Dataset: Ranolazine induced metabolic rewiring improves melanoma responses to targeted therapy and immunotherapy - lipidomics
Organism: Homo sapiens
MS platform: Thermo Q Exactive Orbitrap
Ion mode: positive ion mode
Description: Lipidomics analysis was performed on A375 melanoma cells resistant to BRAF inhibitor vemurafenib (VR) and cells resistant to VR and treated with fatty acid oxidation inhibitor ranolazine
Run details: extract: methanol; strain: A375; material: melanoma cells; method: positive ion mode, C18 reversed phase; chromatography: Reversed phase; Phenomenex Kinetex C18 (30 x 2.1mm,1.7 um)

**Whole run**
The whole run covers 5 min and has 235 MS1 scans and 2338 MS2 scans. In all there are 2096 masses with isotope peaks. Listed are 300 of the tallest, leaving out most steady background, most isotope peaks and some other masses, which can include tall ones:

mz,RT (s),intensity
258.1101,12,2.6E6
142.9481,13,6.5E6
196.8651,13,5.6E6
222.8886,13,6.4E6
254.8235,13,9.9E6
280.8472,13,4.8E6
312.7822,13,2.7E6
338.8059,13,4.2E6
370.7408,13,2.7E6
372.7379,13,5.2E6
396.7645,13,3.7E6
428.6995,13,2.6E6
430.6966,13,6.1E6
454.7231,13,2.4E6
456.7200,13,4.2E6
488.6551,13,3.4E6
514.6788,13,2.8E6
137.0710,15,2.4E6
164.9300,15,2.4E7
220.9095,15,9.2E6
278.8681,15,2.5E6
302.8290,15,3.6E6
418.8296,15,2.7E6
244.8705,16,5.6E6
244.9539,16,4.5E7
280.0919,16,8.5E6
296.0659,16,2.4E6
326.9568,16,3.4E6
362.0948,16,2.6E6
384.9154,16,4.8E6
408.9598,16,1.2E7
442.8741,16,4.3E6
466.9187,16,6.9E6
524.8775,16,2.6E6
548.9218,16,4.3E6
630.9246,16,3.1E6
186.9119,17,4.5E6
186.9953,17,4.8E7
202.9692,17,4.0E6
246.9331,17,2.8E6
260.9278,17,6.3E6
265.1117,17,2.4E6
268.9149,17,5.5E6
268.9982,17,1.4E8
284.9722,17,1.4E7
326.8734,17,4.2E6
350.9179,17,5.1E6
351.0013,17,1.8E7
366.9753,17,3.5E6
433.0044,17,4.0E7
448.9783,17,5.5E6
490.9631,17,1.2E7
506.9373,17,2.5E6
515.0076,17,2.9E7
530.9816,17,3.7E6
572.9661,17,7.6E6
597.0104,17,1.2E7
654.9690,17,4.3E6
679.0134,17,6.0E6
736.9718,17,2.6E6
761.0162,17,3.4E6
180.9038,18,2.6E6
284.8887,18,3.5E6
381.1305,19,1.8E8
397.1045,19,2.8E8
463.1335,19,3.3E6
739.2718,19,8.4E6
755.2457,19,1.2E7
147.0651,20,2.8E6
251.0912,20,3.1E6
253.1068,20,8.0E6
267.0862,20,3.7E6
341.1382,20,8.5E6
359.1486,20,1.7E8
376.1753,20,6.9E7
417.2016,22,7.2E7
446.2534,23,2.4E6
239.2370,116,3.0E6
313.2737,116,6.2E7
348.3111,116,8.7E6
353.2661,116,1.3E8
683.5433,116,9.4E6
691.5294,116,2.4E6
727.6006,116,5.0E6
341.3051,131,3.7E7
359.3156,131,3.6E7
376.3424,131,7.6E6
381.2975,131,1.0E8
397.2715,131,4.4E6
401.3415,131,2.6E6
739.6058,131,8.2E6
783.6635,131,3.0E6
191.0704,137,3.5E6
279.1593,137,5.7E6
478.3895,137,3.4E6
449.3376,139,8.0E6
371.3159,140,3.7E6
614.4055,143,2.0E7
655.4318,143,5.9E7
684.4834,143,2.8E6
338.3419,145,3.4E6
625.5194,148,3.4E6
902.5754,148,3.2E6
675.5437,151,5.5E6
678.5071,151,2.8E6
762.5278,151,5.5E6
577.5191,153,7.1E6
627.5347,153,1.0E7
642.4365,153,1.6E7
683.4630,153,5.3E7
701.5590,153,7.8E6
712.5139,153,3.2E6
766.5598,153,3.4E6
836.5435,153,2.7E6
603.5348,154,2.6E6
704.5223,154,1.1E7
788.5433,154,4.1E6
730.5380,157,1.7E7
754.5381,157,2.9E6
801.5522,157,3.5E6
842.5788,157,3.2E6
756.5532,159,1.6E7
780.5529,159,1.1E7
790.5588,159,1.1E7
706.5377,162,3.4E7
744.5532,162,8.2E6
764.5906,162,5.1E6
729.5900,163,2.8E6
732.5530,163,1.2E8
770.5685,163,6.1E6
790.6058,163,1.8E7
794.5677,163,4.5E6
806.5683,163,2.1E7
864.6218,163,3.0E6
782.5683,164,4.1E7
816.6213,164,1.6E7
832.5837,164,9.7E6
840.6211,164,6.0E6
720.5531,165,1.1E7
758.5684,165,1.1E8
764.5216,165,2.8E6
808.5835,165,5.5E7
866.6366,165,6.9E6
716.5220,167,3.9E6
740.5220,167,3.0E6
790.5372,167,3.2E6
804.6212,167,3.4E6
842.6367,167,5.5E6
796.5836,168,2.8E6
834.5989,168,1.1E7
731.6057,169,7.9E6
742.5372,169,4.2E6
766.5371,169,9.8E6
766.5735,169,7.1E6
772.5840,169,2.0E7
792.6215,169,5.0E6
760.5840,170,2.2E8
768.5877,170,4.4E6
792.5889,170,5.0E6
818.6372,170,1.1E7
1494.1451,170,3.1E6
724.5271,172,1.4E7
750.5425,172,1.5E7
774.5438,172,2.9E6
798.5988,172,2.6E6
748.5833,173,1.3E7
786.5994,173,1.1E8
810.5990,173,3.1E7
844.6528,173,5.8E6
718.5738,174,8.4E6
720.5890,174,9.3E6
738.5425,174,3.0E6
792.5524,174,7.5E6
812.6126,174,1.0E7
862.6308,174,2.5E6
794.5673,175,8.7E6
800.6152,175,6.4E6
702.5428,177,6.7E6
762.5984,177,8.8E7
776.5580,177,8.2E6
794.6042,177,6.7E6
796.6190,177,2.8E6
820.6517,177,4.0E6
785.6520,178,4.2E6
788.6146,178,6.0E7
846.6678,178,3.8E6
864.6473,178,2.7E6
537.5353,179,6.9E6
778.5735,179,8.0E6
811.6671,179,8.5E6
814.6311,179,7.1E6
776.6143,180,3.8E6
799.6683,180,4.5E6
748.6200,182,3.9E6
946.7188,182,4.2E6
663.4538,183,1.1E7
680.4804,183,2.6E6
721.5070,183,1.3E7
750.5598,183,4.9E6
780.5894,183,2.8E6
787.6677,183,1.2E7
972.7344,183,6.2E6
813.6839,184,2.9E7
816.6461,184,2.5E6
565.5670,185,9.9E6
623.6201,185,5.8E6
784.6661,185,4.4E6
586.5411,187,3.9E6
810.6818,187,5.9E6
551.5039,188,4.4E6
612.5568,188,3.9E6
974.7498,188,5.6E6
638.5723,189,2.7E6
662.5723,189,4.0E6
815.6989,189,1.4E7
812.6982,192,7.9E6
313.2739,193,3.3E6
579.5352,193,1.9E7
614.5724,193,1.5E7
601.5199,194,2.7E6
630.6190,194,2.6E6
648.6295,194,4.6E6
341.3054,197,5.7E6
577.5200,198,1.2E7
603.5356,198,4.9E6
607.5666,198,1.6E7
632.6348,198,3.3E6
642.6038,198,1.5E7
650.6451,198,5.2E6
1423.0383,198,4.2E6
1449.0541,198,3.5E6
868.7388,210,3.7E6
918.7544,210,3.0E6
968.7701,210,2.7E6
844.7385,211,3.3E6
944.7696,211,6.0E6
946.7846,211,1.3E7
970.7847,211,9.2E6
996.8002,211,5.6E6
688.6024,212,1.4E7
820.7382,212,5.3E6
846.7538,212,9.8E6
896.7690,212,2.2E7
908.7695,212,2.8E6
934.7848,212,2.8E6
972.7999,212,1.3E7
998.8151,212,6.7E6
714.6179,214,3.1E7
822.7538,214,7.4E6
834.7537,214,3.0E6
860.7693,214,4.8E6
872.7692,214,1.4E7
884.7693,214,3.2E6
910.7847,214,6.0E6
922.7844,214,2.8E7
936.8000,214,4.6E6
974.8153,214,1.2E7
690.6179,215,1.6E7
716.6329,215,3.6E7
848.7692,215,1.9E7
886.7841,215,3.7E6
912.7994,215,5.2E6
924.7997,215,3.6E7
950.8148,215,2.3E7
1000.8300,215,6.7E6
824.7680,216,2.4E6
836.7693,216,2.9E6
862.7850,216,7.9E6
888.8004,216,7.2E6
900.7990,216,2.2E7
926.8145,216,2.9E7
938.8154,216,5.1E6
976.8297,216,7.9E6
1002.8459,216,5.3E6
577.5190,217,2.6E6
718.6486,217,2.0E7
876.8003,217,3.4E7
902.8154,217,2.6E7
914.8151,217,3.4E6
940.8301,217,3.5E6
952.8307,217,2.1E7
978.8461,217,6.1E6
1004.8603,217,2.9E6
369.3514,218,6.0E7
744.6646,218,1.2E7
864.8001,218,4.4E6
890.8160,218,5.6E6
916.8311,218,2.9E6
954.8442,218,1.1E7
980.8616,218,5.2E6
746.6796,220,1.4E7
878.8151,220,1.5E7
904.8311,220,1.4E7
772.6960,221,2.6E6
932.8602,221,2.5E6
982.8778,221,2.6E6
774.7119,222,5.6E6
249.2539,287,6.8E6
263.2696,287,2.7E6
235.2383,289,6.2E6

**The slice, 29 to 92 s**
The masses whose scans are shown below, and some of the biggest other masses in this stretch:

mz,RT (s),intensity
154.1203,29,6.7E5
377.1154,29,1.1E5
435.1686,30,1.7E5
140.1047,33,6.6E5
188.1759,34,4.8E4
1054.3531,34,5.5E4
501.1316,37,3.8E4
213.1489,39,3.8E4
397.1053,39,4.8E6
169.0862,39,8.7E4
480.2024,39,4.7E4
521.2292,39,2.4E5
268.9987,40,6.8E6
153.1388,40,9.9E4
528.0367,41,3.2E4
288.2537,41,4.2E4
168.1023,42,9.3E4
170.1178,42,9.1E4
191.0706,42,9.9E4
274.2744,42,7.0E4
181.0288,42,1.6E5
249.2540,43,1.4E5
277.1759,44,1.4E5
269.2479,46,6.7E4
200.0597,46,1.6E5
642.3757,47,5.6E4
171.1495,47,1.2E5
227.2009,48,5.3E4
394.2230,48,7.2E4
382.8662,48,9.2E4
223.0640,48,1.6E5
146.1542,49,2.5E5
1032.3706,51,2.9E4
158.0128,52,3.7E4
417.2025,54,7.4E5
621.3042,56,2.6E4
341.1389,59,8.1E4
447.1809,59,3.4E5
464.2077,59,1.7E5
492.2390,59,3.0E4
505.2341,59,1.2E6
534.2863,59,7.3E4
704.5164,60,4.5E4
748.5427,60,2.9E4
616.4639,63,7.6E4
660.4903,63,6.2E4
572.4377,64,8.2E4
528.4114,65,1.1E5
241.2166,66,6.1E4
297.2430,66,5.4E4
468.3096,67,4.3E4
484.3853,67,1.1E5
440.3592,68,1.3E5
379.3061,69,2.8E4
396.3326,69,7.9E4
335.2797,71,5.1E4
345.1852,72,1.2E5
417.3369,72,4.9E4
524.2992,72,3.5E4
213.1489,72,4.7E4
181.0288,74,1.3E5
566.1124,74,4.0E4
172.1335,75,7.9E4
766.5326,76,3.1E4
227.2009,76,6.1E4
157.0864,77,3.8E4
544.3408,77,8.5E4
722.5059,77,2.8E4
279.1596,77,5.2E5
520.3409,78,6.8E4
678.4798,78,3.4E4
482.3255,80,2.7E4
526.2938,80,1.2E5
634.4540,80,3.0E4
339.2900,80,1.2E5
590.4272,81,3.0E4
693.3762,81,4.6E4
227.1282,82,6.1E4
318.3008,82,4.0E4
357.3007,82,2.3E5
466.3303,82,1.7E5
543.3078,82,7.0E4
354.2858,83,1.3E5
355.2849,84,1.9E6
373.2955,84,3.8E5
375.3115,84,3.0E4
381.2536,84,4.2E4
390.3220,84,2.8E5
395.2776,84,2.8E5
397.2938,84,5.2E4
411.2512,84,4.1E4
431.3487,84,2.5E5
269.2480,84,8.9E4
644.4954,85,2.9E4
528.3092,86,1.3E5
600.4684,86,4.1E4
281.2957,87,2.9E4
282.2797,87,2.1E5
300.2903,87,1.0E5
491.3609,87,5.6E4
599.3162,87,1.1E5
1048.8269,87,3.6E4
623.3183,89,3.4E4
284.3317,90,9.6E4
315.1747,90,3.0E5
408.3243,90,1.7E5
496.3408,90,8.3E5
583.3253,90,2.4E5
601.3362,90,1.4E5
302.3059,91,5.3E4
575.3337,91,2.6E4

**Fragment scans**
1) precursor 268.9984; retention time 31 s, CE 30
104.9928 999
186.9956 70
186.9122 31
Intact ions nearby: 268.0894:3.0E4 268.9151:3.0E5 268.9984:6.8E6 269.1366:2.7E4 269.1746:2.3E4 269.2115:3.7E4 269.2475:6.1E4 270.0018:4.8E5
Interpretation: Likely salt cluster ion: C6H9O6Na4+. (p = 0.97)

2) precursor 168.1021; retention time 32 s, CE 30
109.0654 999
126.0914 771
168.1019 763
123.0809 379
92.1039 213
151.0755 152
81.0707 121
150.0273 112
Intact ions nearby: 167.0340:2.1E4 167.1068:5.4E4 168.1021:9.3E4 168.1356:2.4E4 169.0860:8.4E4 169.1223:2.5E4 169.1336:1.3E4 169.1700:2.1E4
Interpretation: Ion C9H14NO2+, likely [M+H]+ of C9H13NO2; structure open. (p = 0.76).
Structure candidates, most likely first: Azaspirodecanedione, O=C1CC2(CCCC2)CC(=O)N1 as [M+H]+ (48%) | p-Tolyl acetate, CC(=O)Oc1ccc(C)cc1 as [M+NH4]+ (12%) | o-Tolyl acetate, CC(=O)Oc1ccccc1C as [M+NH4]+ (4%) | not listed (36%)

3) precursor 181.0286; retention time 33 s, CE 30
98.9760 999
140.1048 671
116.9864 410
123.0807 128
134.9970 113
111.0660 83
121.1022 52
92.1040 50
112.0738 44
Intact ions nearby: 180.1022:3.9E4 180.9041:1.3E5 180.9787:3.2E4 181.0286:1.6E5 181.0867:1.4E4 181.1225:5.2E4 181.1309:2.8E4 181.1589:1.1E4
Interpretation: Likely calcium adduct ion: CaC6H9N2O2+. (p = 0.52) The spectrum may be mixed.

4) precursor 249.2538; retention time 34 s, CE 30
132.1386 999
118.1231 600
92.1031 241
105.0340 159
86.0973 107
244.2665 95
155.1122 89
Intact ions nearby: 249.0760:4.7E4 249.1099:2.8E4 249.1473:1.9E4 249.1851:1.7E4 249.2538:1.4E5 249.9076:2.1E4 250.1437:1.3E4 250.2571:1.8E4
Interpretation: Fragments with one fitting formula: 132.1386 C7H18NO+, 118.1231 C6H16NO+. No confident formula. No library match.

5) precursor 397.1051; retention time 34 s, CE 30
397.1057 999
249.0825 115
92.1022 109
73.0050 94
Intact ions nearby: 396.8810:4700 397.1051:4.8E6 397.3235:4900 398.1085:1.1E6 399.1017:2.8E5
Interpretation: Ion formula probably C20H22KO6+. This ion alone may not settle the call.

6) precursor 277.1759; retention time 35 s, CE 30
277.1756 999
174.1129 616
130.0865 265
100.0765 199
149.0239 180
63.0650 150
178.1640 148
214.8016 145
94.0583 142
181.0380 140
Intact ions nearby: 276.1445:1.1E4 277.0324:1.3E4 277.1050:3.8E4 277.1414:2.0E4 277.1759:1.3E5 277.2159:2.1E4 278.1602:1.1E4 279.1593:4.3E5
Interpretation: Fragments with one fitting formula: 100.0765 C5H10NO+. Candidate ion formulas, none certain: C12H25N2O5+, score 0.57. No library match.

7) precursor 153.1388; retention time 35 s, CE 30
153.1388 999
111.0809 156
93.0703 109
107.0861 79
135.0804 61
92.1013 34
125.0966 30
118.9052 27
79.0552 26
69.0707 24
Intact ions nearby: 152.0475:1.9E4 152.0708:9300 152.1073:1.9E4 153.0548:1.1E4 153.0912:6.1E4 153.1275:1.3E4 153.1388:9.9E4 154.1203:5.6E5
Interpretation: Ion formula probably C9H17N2+. A better scan would help confirm this. The spectrum may be mixed.

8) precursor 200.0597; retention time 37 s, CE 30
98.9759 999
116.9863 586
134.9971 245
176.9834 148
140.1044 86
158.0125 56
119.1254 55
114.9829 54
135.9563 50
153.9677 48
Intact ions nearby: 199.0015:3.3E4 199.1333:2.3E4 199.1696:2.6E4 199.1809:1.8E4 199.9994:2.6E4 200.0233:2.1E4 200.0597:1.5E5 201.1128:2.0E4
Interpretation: Likely calcium adduct ion: CaC7H14NO3+. (p = 0.78)

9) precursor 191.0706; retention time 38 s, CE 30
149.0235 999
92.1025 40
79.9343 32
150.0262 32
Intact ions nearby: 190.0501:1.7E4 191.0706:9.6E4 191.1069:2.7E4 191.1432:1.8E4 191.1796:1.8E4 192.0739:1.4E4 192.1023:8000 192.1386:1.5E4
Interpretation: Ion formula C11H11O3+; adduct and structure open. (p = 0.96).
Structure candidates for C11H12O4 [M+H-H2O]+, most likely first: 2-propoxycarbonylbenzoic acid, CCCOC(=O)c1ccccc1C(=O)O (19%) | not listed (81%)

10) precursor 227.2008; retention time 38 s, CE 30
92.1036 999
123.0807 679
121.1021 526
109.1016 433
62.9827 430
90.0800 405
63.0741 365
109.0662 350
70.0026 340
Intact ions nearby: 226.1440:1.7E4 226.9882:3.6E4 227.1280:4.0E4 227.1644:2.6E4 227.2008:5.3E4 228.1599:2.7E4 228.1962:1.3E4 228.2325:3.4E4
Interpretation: Ion formula probably C14H27O2+. Much of the strong signal is not assigned to this ion. The spectrum may be mixed.

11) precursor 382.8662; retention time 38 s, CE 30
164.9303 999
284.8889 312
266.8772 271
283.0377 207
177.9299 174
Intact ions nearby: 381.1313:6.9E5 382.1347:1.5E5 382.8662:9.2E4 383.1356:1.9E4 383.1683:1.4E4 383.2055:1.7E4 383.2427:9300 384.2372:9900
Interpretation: Reads as inorganic or metal-containing ion. (p = 0.65)

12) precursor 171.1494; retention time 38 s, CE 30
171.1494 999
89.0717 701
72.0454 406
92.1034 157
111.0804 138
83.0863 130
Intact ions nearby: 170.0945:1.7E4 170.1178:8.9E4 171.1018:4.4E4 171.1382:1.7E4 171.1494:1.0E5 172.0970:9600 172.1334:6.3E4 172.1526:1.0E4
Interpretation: Ion C9H19N2O+, likely [M+H]+ of C9H18N2O; structure open. (p = 0.89).
Structure candidates for C9H18N2O [M+H]+, most likely first: 3-Cyclohexyl-1,1-dimethylurea, CN(C)C(=O)NC1CCCCC1 (29%) | not listed (71%)

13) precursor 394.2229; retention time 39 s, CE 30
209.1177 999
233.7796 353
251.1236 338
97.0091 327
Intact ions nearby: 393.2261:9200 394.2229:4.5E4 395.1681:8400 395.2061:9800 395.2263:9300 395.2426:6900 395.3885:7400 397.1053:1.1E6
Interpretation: [M+NH4]+ of C21H28O6; best candidate, uncertain: Bisphenol A bis(2,3-dihydroxypropyl) ether, CC(C)(c1ccc(OCC(O)CO)cc1)c1ccc(OCC(O)CO)cc1. Much of the strong signal is not assigned to this ion.

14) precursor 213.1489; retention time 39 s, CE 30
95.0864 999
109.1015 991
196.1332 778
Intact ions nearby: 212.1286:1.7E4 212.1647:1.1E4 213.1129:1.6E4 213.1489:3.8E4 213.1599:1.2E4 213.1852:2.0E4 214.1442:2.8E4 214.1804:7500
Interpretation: Ion formula probably C12H21O3+. (p = 0.58) The spectrum may be mixed.
Structure candidates for C12H20O3 [M+H]+, most likely first: (1,7,7-trimethyl-2-bicyclo[2.2.1]heptanyl) 2-hydroxyacetate, CC1(C)C2CCC1(C)C(OC(=O)CO)C2 (6%) | [(2E)-3,7-dimethylocta-2,6-dienyl] 2-hydroxyacetate, CC(C)=CCCC(C)=CCOC(=O)CO (4%) | not listed (90%)

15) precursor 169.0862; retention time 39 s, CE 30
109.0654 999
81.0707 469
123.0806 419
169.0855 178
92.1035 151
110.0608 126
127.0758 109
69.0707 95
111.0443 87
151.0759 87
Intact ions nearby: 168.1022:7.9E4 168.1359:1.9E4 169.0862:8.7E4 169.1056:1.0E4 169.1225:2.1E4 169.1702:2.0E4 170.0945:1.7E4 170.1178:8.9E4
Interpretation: Ion formula C9H13O3+; adduct and structure open. (p = 1.00)

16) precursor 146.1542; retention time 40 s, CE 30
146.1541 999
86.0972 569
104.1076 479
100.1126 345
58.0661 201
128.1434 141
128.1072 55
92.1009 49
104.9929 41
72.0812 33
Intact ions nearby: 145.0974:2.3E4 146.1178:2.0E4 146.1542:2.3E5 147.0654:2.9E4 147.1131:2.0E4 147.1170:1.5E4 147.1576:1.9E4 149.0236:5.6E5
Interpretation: Ion C8H20NO+, likely [M+H]+ of C8H19NO; structure open. (p = 0.90). Class: Organonitrogen compounds.
Structure candidates for C8H19NO [M+H]+, most likely first: N-ethyl-N-propylpropan-1-amine oxide, CCC[N+]([O-])(CC)CCC (31%) | CCCC[N+](C)([O-])CCC (in silico) (6%) | not listed (63%)

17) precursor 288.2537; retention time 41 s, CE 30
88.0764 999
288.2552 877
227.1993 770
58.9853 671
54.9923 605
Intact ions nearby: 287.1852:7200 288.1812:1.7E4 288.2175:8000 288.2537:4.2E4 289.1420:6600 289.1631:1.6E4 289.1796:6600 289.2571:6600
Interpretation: [M+H]+ of C16H33NO3; a weak lead is Lauryl diethanolamide, CCCCCCCCCCCC(=O)N(CCO)CCO or something close to it.

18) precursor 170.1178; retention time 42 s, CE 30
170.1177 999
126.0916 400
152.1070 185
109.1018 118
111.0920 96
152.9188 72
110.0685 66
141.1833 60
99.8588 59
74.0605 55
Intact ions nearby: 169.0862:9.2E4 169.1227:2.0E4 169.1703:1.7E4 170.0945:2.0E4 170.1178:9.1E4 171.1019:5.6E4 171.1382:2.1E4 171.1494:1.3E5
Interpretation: Precursor loses H2O to 152.1070. Ion formula C9H16NO2+; adduct and structure open. A better scan would help confirm this. (p = 0.96)

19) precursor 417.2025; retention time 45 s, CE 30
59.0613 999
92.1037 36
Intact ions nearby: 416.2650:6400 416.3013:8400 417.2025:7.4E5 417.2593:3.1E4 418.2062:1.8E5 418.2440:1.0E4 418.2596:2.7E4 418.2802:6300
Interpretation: Ion formula probably C22H29N2O6+. This ion alone may not settle the call. (p = 0.87)

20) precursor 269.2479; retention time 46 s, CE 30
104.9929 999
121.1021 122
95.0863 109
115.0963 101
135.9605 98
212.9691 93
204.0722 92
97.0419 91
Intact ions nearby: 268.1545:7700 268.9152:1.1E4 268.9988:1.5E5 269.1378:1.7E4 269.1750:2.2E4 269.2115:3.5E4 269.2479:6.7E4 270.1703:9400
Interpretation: Ion formula probably C17H33O2+. Much of the strong signal is not assigned to this ion. The spectrum may be mixed.

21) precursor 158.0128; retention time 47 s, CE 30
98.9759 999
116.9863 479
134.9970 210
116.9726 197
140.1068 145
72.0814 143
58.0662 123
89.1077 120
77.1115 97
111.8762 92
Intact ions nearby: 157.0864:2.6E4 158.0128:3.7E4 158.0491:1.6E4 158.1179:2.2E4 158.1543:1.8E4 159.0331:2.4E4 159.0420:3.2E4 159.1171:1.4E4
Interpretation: Reads as inorganic or metal-containing ion. (p = 0.80) The spectrum may be mixed.

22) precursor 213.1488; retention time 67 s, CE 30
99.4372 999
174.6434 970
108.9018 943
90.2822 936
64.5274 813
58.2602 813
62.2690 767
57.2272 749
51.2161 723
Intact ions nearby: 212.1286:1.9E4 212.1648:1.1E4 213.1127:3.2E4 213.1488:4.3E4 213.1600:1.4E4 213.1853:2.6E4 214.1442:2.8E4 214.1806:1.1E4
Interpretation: Ion formula C12H21O3+; adduct and structure open. A better scan would help confirm this. Much of the strong signal is not assigned to this ion. The spectrum may be mixed.

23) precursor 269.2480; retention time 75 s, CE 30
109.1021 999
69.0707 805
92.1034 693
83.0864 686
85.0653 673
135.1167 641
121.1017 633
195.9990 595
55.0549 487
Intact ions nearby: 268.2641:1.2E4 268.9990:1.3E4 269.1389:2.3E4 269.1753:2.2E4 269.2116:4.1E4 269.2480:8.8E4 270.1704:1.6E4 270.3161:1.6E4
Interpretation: Tentatively the lipid FA 17:1 (C17H32O2, [M+H]+). (p = 0.66) The spectrum may be mixed.

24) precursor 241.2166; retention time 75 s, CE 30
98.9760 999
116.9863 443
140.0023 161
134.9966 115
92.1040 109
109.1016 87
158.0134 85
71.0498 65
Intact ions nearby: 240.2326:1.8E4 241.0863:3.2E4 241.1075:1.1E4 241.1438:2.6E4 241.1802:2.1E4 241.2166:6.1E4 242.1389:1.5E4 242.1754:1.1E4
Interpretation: Fragments with one fitting formula: 109.1016 C8H13+, 71.0498 C4H7O+. No confident formula. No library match. The spectrum may be mixed.

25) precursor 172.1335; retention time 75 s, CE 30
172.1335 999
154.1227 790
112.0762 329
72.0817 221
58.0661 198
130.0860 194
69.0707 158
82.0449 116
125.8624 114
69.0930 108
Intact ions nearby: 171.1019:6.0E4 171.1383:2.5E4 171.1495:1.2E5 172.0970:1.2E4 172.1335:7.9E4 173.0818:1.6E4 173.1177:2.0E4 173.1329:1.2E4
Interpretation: Precursor loses H2O to 154.1227. Ion C9H18NO2+, likely [M+H]+ of C9H17NO2; structure open. A better scan would help confirm this. (p = 0.71)

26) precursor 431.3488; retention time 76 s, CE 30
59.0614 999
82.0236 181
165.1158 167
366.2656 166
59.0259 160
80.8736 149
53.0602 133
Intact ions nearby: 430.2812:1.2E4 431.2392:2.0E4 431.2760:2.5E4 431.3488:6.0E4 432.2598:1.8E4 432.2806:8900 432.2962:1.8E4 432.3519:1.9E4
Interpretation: Fragments with one fitting formula: 59.0614 C2H7N2+. Candidate ion formulas, none certain: C23H47N2O5+, score 0.18. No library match.

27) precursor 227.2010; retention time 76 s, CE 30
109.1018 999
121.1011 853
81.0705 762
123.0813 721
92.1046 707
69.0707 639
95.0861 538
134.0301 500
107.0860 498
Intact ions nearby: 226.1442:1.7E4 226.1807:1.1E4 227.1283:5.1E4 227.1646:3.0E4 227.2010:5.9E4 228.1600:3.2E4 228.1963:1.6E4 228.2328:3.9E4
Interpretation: Ion C14H27O2+, likely [M+H]+ of C14H26O2; structure open. (p = 0.86) The spectrum may be mixed.

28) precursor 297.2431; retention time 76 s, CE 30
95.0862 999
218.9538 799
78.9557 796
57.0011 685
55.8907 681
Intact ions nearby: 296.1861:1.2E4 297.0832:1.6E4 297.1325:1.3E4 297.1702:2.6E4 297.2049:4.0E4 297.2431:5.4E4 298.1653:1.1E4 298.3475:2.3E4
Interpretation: Ion formula probably C18H33O3+. Much of the strong signal is not assigned to this ion. The spectrum may be mixed.

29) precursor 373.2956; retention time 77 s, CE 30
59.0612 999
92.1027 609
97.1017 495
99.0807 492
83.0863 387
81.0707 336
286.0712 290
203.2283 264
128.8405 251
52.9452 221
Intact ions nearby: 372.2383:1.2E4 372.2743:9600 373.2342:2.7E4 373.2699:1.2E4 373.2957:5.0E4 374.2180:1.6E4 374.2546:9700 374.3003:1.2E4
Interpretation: Ion formula C21H41O5+; adduct and structure open. A better scan would help confirm this. Much of the strong signal is not assigned to this ion. The spectrum may be mixed.

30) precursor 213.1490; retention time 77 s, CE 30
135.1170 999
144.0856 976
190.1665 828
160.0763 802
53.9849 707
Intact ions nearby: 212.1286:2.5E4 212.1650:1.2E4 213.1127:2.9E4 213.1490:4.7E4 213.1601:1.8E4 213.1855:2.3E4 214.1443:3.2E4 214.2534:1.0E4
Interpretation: Ion formula probably C12H21O3+. A better scan would help confirm this. Much of the strong signal is not assigned to this ion. The spectrum may be mixed.

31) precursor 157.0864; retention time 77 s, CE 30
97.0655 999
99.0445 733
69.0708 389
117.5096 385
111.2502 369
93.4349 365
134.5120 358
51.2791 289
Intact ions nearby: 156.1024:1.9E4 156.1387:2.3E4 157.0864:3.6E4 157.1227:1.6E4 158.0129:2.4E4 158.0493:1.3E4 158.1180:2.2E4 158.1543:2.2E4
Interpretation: Precursor loses C2H4O2 to 97.0655. Ion formula C8H13O3+; adduct and structure open. (p = 0.99) The spectrum may be mixed.
Structure candidates for C8H12O3 [M+H]+, most likely first: 6-(2-oxopropyl)oxan-2-one, CC(=O)CC1CCCC(=O)O1 (6%) | octane-2,4,7-trione, CC(=O)CCC(=O)CC(C)=O (6%) | not listed (88%)

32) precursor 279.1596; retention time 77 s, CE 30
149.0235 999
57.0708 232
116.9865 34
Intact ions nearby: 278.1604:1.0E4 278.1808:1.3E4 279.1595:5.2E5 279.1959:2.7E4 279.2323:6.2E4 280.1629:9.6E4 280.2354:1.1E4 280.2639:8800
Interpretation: [M+H]+ of C16H22O4; best candidate, uncertain: MEHP, CCCCC(CC)COC(=O)c1ccccc1C(=O)O. (p = 0.54). Class: Benzene and substituted derivatives.
Structure candidates for C16H22O4 [M+H]+, most likely first: MEHP, CCCCC(CC)COC(=O)c1ccccc1C(=O)O (54%) | Dibutyl phthalate, CCCCOC(=O)c1ccccc1C(=O)OCCCC (8%) | Octyl hydrogen phthalate, CCCCCCCCOC(=O)c1ccccc1C(=O)O (6%) | Diisobutyl phthalate, CC(C)COC(=O)c1ccccc1C(=O)OCC(C)C (4%) | not listed (28%)

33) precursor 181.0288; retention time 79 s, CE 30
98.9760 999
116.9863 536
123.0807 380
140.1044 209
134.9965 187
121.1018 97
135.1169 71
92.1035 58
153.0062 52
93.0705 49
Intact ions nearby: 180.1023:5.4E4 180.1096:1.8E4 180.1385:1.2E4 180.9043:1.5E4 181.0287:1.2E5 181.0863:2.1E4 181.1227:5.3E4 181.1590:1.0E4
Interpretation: Likely calcium adduct ion: CaC6H9N2O2+. (p = 0.53) The spectrum may be mixed.

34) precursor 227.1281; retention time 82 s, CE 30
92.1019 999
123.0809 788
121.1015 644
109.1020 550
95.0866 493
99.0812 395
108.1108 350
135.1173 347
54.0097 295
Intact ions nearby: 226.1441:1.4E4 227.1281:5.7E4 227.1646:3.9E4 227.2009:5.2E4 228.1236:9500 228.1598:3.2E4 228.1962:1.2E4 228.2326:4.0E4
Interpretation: Precursor loses C5H8O4 to 95.0866. Ion formula probably C12H19O4+. A better scan would help confirm this. (p = 0.69) The spectrum may be mixed.

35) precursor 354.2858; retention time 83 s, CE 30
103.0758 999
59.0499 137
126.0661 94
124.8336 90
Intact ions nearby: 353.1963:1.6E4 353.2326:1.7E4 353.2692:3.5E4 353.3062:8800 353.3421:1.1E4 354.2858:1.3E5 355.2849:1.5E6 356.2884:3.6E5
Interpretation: Ion formula probably C17H40NO6+. A better scan would help confirm this. (p = 0.69).
Structure candidates for C17H36O6 [M+NH4]+, most likely first: CCCCCCOCCOCCOCCOCCOCCOC (14%) | not listed (86%)

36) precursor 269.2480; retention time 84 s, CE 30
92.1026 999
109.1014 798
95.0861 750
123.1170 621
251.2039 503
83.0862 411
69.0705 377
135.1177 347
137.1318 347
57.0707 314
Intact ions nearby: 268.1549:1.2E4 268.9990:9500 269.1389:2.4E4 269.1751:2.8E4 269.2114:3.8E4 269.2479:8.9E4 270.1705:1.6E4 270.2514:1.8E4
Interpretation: Ion formula probably C17H33O2+. (p = 0.51) The spectrum may be mixed.
Structure candidates for C17H32O2 [M+H]+, most likely first: CCC1(O)CCC2C(C)(C)CCCC2(C)C1CCO (27%) | 9Z-Pentadecenyl acetate, CCCCCC=CCCCCCCCCOC(C)=O (5%) | not listed (68%)

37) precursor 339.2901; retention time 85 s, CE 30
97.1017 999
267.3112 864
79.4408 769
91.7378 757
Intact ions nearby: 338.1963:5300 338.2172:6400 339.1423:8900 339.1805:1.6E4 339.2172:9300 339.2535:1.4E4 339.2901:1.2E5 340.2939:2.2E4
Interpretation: Ion formula C21H39O3+; adduct and structure open. A better scan would help confirm this. Much of the strong signal is not assigned to this ion.

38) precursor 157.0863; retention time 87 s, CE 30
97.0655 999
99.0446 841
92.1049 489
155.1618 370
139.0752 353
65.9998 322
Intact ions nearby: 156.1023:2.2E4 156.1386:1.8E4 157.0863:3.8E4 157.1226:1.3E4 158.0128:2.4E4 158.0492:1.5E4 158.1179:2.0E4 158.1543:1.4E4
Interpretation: Precursor loses C2H4O2 to 97.0655. Ion C8H13O3+, likely [M+H]+ of C8H12O3; structure open. A better scan would help confirm this. (p = 0.77) The spectrum may be mixed.
Structure candidates for C8H12O3 [M+H]+, most likely first: 6-(2-oxopropyl)oxan-2-one, CC(=O)CC1CCCC(=O)O1 (12%) | octane-2,4,7-trione, CC(=O)CCC(=O)CC(C)=O (3%) | not listed (85%)

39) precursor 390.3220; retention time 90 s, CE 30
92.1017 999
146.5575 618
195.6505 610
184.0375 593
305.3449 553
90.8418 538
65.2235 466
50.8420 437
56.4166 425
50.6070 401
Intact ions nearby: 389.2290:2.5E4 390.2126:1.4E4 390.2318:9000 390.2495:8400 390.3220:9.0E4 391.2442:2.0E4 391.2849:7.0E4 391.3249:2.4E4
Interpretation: Ion formula C21H44NO5+; adduct and structure open. A better scan would help confirm this. Much of the strong signal is not assigned to this ion.

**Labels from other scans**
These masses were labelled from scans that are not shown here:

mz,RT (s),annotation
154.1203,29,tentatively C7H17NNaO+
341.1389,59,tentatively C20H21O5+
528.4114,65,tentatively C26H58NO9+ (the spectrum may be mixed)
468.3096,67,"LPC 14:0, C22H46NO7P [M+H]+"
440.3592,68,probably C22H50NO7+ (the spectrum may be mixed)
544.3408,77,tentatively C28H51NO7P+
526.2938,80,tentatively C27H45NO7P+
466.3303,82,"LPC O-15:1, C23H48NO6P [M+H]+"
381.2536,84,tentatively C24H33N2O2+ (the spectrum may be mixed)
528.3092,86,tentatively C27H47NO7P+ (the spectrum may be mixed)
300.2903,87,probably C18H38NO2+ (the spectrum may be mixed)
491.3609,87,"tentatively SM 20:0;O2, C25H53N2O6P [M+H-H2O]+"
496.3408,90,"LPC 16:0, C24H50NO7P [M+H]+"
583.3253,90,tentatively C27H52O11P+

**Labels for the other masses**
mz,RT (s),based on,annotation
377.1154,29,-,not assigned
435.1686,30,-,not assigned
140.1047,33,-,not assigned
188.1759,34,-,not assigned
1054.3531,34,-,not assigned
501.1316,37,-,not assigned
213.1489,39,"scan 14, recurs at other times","tentatively C12H21O3+ (the spectrum may be mixed) (perhaps background, or a peak's tail)"
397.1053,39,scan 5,tentatively C20H22KO6+
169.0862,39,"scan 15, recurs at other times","C9H13O3+ (perhaps background, or a peak's tail)"
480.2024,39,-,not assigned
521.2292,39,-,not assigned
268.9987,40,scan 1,probably a salt cluster ion
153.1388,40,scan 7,tentatively C9H17N2+ (the spectrum may be mixed)
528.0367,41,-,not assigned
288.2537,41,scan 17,"tentatively Lauryl diethanolamide or an isomer, C16H33NO3 [M+H]+, usually a lab contaminant"
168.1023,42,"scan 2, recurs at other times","probably C9H13NO2 [M+H]+ (perhaps background, or a peak's tail)"
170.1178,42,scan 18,probably C9H16NO2+
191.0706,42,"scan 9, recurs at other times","C11H11O3+ (perhaps background, or a peak's tail)"
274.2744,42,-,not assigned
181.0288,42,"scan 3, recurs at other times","probably a calcium adduct ion (perhaps background, or a peak's tail)"
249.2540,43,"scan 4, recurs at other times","not assigned (perhaps background, or a peak's tail)"
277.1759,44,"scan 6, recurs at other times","not assigned (perhaps background, or a peak's tail)"
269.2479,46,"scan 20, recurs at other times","tentatively C17H33O2+ (the spectrum may be mixed) (perhaps background, or a peak's tail)"
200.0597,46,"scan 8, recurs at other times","probably a calcium adduct ion (perhaps background, or a peak's tail)"
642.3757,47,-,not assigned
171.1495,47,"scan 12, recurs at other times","probably C9H18N2O [M+H]+ (perhaps background, or a peak's tail)"
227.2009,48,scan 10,tentatively C14H27O2+ (the spectrum may be mixed)
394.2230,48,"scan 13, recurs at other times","tentatively Bisphenol A bis(2,3-dihydroxypropyl) ether, C21H28O6 [M+NH4]+ (the spectrum may be mixed), usually a lab contaminant (perhaps background, or a peak's tail)"
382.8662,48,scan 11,probably an inorganic or metal-containing ion
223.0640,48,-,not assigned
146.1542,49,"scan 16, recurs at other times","probably C8H19NO [M+H]+ (perhaps background, or a peak's tail)"
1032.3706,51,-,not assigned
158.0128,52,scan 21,probably an inorganic or metal-containing ion
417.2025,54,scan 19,tentatively C22H29N2O6+
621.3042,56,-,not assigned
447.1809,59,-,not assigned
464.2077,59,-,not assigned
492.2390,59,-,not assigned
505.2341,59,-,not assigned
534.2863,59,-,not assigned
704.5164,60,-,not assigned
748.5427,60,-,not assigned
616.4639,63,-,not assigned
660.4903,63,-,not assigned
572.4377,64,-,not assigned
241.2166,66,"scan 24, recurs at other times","not assigned (perhaps background, or a peak's tail)"
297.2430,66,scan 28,tentatively C18H33O3+ (the spectrum may be mixed)
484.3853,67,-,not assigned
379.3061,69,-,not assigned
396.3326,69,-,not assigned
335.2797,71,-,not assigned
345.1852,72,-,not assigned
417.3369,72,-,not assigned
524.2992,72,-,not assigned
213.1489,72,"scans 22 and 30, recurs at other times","probably C12H21O3+ (the spectrum may be mixed) (perhaps background, or a peak's tail)"
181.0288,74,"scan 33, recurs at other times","probably a calcium adduct ion (perhaps background, or a peak's tail)"
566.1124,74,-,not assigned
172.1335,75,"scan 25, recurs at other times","probably C9H17NO2 [M+H]+ (perhaps background, or a peak's tail)"
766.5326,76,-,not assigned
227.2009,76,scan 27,probably C14H26O2 [M+H]+ (the spectrum may be mixed)
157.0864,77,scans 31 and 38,probably C8H12O3 [M+H]+ (the spectrum may be mixed)
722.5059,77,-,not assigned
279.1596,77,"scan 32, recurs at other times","tentatively MEHP, C16H22O4 [M+H]+, usually a lab contaminant (perhaps background, or a peak's tail)"
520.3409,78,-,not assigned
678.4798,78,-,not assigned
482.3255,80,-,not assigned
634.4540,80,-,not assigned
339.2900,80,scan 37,probably C21H39O3+ (the spectrum may be mixed)
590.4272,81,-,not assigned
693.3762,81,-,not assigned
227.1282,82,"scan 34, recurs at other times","tentatively C12H19O4+ (the spectrum may be mixed) (perhaps background, or a peak's tail)"
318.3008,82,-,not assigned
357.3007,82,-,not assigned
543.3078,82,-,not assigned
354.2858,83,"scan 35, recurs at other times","tentatively C17H40NO6+ (perhaps background, or a peak's tail)"
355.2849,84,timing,probably [M+H-H2O]+ of the molecule that gives 373.2955 (C21H40O5)
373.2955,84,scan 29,"probably C21H41O5+ (the spectrum may be mixed), which with 395.2776, 411.2512 and 355.2849 fits [M+H]+ of C21H40O5"
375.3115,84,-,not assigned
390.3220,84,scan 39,probably C21H44NO5+ (the spectrum may be mixed)
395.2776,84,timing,probably [M+Na]+ of the molecule that gives 373.2955 (C21H40O5)
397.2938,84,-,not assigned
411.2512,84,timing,probably [M+K]+ of the molecule that gives 373.2955 (C21H40O5)
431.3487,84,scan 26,not assigned
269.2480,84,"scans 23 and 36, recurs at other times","tentatively FA 17:1, C17H32O2 [M+H]+ (the spectrum may be mixed) (perhaps background, or a peak's tail)"
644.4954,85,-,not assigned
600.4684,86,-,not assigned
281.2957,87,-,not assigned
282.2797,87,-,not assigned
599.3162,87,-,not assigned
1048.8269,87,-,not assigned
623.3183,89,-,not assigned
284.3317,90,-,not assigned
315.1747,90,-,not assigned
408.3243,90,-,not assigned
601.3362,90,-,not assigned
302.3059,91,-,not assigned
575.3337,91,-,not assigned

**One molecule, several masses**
- At 84 s, 4 masses probably come from one molecule, C21H40O5: 373.2955 [M+H]+, 395.2776 [M+Na]+, 411.2512 [M+K]+ and 355.2849 [M+H-H2O]+.